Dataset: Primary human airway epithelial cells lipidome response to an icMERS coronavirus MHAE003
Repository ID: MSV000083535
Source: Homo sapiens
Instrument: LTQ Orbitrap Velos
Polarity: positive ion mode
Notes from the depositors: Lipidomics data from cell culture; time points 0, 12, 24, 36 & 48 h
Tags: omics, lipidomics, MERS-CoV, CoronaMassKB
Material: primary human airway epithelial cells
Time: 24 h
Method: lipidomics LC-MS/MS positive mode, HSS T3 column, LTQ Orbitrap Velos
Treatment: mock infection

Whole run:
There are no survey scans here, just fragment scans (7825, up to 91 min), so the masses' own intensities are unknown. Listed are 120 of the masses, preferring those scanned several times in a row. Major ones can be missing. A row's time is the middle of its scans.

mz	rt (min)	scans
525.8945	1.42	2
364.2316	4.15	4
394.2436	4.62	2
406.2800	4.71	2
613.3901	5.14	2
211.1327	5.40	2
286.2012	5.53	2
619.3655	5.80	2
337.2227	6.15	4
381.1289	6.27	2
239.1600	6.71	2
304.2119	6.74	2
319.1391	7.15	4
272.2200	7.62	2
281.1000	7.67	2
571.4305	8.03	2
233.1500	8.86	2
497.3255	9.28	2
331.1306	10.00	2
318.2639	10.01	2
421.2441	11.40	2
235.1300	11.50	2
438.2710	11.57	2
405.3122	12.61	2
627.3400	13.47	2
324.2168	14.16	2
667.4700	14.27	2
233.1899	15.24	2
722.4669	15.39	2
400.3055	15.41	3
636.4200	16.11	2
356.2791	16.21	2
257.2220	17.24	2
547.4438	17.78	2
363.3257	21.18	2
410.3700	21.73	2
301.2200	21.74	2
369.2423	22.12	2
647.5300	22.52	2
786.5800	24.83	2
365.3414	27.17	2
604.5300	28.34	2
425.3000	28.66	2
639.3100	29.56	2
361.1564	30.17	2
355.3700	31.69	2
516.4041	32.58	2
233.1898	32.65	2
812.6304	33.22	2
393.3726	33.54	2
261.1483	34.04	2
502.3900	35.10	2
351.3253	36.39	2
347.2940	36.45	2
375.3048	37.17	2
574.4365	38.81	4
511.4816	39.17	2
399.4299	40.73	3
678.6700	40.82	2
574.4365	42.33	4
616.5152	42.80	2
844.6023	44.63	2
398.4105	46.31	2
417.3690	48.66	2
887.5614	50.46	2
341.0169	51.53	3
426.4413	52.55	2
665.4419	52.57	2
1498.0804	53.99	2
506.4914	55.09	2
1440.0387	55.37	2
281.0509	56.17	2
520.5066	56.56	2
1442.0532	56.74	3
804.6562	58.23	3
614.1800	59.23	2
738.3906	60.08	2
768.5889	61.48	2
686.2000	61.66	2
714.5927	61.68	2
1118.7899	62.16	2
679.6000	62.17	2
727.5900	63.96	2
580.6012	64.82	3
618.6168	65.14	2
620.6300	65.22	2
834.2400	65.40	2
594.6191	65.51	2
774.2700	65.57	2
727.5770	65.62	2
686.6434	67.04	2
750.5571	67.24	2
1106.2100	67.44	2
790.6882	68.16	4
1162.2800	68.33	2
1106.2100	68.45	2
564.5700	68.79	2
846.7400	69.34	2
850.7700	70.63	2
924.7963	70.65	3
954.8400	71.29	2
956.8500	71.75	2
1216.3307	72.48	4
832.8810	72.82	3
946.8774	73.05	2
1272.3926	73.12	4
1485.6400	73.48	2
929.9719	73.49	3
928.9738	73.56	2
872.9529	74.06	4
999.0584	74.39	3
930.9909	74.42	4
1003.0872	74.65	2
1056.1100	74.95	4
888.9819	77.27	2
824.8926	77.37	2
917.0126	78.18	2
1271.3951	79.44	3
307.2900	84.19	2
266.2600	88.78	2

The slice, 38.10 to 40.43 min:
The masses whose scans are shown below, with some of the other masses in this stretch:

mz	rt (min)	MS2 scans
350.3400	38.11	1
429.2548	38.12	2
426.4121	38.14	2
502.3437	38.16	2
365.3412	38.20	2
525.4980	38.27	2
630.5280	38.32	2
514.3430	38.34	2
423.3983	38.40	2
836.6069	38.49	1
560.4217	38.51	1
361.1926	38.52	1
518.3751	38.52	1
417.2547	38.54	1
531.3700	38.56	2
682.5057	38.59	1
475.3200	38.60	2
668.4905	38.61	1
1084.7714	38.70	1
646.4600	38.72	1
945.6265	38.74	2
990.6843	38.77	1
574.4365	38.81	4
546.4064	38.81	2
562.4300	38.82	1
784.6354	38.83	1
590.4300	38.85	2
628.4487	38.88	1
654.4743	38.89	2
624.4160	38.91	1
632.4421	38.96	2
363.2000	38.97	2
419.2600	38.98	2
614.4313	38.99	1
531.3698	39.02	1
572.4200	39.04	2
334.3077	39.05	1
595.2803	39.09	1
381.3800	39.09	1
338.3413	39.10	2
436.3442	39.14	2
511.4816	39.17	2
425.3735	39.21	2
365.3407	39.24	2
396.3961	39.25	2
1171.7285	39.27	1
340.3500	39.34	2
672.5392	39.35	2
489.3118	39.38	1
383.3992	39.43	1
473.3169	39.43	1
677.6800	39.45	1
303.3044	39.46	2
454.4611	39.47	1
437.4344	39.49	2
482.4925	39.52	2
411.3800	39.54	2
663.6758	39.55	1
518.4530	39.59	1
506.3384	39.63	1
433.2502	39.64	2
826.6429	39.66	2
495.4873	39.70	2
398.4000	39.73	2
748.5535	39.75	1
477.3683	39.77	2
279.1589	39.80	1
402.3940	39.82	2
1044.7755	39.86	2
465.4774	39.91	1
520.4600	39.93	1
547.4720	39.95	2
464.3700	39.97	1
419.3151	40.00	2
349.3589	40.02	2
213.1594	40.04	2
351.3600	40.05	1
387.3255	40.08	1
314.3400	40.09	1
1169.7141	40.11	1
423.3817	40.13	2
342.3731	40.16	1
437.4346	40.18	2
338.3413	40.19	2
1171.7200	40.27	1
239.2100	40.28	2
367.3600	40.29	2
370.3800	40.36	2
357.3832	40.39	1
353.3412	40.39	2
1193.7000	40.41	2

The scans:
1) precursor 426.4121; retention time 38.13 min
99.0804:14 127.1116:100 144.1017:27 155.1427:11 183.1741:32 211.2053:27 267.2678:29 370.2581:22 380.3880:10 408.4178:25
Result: No confident match or formula.

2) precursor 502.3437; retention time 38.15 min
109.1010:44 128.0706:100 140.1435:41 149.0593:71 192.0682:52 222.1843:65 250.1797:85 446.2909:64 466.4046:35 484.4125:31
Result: By mass alone: 140.1435 C9H18N+, 109.1010 C8H13+.

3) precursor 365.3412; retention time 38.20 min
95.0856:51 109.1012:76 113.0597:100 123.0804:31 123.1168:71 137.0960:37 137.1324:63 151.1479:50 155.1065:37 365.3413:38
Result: The ion is C24H45O2+. Confidence 0.96.
Peaks:
- 95.0856 C7H11+
- 109.1012 C8H13+
- 113.0597 C6H9O2+
- 123.0804 C8H11O+
- 123.1168 C9H15+
- 137.0960 C9H13O+
- 137.1324 C10H17+
- 151.1479 C11H19+
- 155.1065 C9H15O2+
- 365.3413 C24H45O2+ precursor

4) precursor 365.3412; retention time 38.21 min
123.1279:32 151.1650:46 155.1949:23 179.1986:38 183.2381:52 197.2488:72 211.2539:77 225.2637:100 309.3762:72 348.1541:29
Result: The ion is C24H45O2+. A better scan would help confirm this. Much of the strong signal is not assigned to this ion.

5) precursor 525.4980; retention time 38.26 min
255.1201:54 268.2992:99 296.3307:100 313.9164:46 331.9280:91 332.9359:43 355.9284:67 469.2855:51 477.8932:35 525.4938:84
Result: No confident match or formula.

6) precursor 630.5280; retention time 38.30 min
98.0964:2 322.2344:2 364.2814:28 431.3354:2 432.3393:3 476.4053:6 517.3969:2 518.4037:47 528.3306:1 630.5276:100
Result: Likely inorganic or metal-containing ion. A better scan would help confirm this. Confidence 0.78.

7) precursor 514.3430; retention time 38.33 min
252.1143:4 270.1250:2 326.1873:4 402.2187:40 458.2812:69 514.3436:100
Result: Mass differences fit C4H8 to 458.2812. Tentative formulas, best first: C31H49NO3P+ 0.15.

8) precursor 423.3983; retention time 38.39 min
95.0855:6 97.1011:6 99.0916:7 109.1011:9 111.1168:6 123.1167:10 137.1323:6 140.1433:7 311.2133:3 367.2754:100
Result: By mass alone: 140.1433 C9H18N+, 137.1323 C10H17+, 123.1167 C9H15+, 111.1168 C8H15+, 109.1011 C8H13+, 99.0916 C5H11N2+, 97.1011 C7H13+, 95.0855 C7H11+.

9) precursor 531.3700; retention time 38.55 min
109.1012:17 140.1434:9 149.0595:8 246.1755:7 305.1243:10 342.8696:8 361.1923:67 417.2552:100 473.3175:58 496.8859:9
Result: By mass alone: 140.1434 C9H18N+, 109.1012 C8H13+.

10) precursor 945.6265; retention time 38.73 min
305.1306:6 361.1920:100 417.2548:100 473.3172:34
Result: Ion formula probably C58H91O6P2+. Confidence 0.65. Likely class: Benzene and substituted derivatives.
Possible structures for C29H45O3P [2M+H]+ (probability):
- bis(2,4-ditert-butylphenyl) methyl phosphite, COP(Oc1ccc(C(C)(C)C)cc1C(C)(C)C)Oc1ccc(C(C)(C)C)cc1C(C)(C)C: 0.29
- CC(C)(C)c1ccc(OP(C)(=O)Oc2ccc(C(C)(C)C)cc2C(C)(C)C)c(C(C)(C)C)c1: 0.11
- none of these: 0.60

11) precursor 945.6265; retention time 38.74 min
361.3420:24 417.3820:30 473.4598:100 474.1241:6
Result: Ion formula probably C58H91O6P2+. This ion alone may not settle the call.

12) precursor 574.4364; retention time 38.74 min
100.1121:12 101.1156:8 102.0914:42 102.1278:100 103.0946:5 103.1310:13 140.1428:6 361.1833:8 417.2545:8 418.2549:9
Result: By mass alone: 140.1428 C9H18N+, 102.1278 C6H16N+, 100.1121 C6H14N+.

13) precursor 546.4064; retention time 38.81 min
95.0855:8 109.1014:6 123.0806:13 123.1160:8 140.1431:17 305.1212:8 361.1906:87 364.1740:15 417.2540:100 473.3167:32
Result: By mass alone: 140.1431 C9H18N+, 109.1014 C8H13+, 95.0855 C7H11+.

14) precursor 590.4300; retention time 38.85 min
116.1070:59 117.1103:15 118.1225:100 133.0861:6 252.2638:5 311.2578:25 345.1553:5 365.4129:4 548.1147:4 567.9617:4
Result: By mass alone: 118.1225 C6H16NO+. Tentative formulas, best first: C35H61NO4P+ 0.11.

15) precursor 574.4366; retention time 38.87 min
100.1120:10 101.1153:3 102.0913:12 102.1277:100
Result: By mass alone: 102.1277 C6H16N+, 100.1120 C6H14N+. Tentative formulas, best first: C35H61NO3P+ 0.11.

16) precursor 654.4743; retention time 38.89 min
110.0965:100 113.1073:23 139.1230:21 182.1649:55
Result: By mass alone: 139.1230 C8H15N2+, 113.1073 C6H13N2+, 110.0965 C7H12N+.

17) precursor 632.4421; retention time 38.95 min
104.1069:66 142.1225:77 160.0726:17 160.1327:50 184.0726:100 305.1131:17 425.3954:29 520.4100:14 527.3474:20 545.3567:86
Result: By mass alone: 104.1069 C5H14NO+.

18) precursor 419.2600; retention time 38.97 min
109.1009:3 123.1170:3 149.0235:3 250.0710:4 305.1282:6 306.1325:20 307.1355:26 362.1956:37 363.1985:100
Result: Mass differences fit C4H8 to 363.1985. Tentative formulas, best first: C21H39O8+ 0.13.

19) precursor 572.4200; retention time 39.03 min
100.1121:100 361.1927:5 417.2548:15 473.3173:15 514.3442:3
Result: By mass alone: 100.1121 C6H14N+. Tentative formulas, best first: C35H59NO3P+ 0.08.

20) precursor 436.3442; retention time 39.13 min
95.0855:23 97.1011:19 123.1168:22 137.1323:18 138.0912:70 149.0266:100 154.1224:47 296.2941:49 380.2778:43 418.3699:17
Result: By mass alone: 137.1323 C10H17+, 123.1168 C9H15+, 97.1011 C7H13+, 95.0855 C7H11+. Tentative formulas, best first: C23H50NO4S+ 0.09.

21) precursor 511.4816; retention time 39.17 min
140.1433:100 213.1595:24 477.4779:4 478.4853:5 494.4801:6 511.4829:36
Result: Ion formula probably C31H63N2O3+. Confidence 0.57.
Peaks:
- 140.1433 C9H18N+
- 213.1595 C11H21N2O2+
- 511.4829 C31H63N2O3+ precursor

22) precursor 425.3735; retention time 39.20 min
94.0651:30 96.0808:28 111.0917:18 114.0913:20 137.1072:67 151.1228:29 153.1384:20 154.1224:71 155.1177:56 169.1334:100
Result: By mass alone: 153.1384 C9H17N2+, 151.1228 C9H15N2+, 137.1072 C8H13N2+, 111.0917 C6H11N2+, 96.0808 C6H10N+, 94.0651 C6H8N+. Tentative formulas, best first: C25H49N2O3+ 0.32.

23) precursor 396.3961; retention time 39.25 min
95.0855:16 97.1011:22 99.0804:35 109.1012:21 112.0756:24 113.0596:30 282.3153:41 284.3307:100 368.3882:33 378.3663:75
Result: By mass alone: 109.1012 C8H13+, 97.1011 C7H13+, 95.0855 C7H11+.

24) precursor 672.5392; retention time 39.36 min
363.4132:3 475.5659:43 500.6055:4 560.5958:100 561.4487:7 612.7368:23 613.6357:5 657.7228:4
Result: Likely inorganic or metal-containing ion. A better scan would help confirm this. Confidence 0.78.

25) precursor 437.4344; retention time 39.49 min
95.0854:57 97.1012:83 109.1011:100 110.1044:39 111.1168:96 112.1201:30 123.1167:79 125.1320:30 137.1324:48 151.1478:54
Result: Ion formula probably C29H57O2+. Confidence 0.77.
Peaks:
- 95.0854 C7H11+
- 97.1012 C7H13+
- 109.1011 C8H13+
- 111.1168 C8H15+
- 123.1167 C9H15+
- 125.1320 C9H17+
- 137.1324 C10H17+
- 151.1478 C11H19+

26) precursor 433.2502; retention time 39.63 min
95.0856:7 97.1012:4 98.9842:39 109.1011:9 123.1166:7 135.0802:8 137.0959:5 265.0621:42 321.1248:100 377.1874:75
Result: C25H38O4P+; most likely C25H37O4P as [M+H]+. No structure assigned. Confidence 0.83.
Peaks:
- 95.0856 C7H11+
- 98.9842 H4O4P+
- 109.1011 C8H13+
- 123.1166 C9H15+
- 135.0802 C9H11O+
- 137.0959 C9H13O+
- 265.0621 C13H14O4P+
- 321.1248 C17H22O4P+
- 377.1874 C21H30O4P+

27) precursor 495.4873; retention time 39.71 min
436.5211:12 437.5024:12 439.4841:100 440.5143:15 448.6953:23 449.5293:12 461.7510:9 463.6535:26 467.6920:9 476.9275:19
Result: The ion is C31H63N2O2+. A better scan would help confirm this.

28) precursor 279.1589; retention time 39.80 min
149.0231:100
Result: Tentatively Dibutyl phthalate, CCCCOC(=O)c1ccccc1C(=O)OCCCC or a related isomer (C16H22O4, [M+H]+). Confidence 0.52.
Peaks:
- 149.0231 C8H5O3+

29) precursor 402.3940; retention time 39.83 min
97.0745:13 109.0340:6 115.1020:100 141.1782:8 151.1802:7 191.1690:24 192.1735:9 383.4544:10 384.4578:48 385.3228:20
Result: Ion formula probably C24H52NO3+. A better scan would help confirm this. Much of the strong signal is not assigned to this ion.

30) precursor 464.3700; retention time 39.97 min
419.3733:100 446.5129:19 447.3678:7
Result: Tentative formulas, best first: C28H50NO4+ 0.19.

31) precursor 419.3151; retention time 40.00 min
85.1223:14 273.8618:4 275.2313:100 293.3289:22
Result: The ion is C26H43O4+. A better scan would help confirm this. Much of the strong signal is not assigned to this ion.

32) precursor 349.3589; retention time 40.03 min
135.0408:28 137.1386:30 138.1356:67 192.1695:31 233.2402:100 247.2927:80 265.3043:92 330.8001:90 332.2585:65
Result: Ion formula probably C23H45N2+. A better scan would help confirm this. Much of the strong signal is not assigned to this ion.

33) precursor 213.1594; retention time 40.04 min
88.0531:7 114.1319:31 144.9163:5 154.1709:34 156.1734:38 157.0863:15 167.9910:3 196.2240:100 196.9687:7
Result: The ion is C11H21N2O2+. A better scan would help confirm this. Much of the strong signal is not assigned to this ion.

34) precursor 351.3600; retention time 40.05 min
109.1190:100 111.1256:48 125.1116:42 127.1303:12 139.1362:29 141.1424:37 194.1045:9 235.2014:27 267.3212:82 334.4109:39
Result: Ion formula probably C24H47O+. A better scan would help confirm this. Much of the strong signal is not assigned to this ion.

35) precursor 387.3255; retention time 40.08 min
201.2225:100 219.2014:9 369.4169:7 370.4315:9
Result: Tentative formulas, best first: C26H43O2+ 0.64.

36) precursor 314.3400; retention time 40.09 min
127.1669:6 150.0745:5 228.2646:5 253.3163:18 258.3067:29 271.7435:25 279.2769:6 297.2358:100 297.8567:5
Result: Ion formula probably C20H44NO+. A better scan would help confirm this. Much of the strong signal is not assigned to this ion.

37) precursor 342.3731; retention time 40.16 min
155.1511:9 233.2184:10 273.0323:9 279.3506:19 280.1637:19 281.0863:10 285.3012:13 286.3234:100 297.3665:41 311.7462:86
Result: Ion formula probably C22H48NO+. A better scan would help confirm this. Much of the strong signal is not assigned to this ion.

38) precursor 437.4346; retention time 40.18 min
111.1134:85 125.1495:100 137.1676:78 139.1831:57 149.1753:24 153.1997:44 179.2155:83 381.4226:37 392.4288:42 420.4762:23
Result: The ion is C29H57O2+. A better scan would help confirm this. Much of the strong signal is not assigned to this ion.

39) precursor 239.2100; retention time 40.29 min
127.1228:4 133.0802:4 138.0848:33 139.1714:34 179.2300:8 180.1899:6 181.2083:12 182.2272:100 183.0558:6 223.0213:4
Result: The ion is C14H27N2O+. A better scan would help confirm this. Much of the strong signal is not assigned to this ion.

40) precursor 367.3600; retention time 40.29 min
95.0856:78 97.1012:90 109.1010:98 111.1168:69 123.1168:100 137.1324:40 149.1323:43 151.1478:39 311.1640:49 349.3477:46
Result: By mass alone: 151.1478 C11H19+, 149.1323 C11H17+, 137.1324 C10H17+, 123.1168 C9H15+, 111.1168 C8H15+, 109.1010 C8H13+, 97.1012 C7H13+, 95.0856 C7H11+.

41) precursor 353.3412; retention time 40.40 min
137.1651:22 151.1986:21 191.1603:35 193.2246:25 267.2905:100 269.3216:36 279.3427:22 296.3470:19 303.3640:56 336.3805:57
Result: The ion is C23H45O2+. A better scan would help confirm this. Much of the strong signal is not assigned to this ion.

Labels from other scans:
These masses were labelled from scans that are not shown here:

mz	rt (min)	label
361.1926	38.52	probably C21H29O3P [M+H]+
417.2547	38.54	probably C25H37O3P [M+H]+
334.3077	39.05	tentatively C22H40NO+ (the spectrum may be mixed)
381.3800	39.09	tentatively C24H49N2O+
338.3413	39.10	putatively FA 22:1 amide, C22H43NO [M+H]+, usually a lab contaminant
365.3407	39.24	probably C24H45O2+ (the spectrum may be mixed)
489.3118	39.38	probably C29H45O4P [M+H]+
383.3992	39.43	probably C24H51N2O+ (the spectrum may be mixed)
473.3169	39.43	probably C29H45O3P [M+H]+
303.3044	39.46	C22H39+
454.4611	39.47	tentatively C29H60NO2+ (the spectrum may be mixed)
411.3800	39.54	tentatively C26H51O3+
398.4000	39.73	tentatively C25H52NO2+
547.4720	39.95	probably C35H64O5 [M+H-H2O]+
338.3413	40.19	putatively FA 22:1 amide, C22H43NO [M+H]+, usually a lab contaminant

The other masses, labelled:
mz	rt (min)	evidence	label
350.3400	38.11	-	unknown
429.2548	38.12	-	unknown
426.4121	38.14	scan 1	unknown
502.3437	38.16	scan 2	unknown
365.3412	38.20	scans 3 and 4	C24H45O2+
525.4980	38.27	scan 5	unknown
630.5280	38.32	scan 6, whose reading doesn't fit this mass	unknown
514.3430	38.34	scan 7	unknown
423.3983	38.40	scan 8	unknown
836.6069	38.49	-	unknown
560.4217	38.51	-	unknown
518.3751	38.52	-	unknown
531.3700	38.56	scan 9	unknown
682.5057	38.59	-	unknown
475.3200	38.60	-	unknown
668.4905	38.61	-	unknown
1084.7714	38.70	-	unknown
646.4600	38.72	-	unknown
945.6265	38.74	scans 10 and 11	tentatively C58H91O6P2+
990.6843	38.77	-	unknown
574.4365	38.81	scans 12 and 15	unknown
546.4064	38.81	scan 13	unknown
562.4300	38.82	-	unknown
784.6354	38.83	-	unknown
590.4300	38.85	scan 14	unknown
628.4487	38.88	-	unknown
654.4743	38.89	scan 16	unknown
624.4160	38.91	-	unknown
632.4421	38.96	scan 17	unknown
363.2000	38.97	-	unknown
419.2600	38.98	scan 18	unknown
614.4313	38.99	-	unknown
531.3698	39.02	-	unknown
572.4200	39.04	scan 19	unknown
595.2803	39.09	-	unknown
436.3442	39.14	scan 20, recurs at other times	unknown (perhaps background, or a peak's tail)
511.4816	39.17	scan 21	tentatively C31H63N2O3+
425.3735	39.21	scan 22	unknown
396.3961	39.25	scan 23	unknown
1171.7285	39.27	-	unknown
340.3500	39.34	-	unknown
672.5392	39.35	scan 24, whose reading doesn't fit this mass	unknown
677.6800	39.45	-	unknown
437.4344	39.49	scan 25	tentatively C29H57O2+
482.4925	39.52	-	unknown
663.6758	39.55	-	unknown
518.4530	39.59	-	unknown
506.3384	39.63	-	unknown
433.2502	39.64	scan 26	probably C25H37O4P [M+H]+
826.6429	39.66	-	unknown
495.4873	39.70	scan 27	probably C31H63N2O2+
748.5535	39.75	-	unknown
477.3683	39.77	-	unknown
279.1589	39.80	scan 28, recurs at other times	tentatively Dibutyl phthalate or an isomer, C16H22O4 [M+H]+, usually a lab contaminant (perhaps background, or a peak's tail)
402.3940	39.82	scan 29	tentatively C24H52NO3+ (the spectrum may be mixed)
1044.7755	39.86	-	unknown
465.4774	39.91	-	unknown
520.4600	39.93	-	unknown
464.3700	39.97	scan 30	unknown
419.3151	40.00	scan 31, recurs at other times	probably C26H43O4+ (the spectrum may be mixed) (perhaps background, or a peak's tail)
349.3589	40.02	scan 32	tentatively C23H45N2+ (the spectrum may be mixed)
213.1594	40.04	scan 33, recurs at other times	probably C11H21N2O2+ (the spectrum may be mixed) (perhaps background, or a peak's tail)
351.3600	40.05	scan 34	tentatively C24H47O+ (the spectrum may be mixed)
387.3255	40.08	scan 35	unknown
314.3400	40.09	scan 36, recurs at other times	tentatively C20H44NO+ (the spectrum may be mixed) (perhaps background, or a peak's tail)
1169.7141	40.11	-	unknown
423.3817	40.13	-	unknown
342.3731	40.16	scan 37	tentatively C22H48NO+ (the spectrum may be mixed)
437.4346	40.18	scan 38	probably C29H57O2+ (the spectrum may be mixed)
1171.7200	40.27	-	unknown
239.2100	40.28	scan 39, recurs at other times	probably C14H27N2O+ (the spectrum may be mixed) (perhaps background, or a peak's tail)
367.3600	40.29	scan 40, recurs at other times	unknown (perhaps background, or a peak's tail)
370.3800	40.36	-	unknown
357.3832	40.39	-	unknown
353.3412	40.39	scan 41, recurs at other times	probably C23H45O2+ (the spectrum may be mixed) (perhaps background, or a peak's tail)
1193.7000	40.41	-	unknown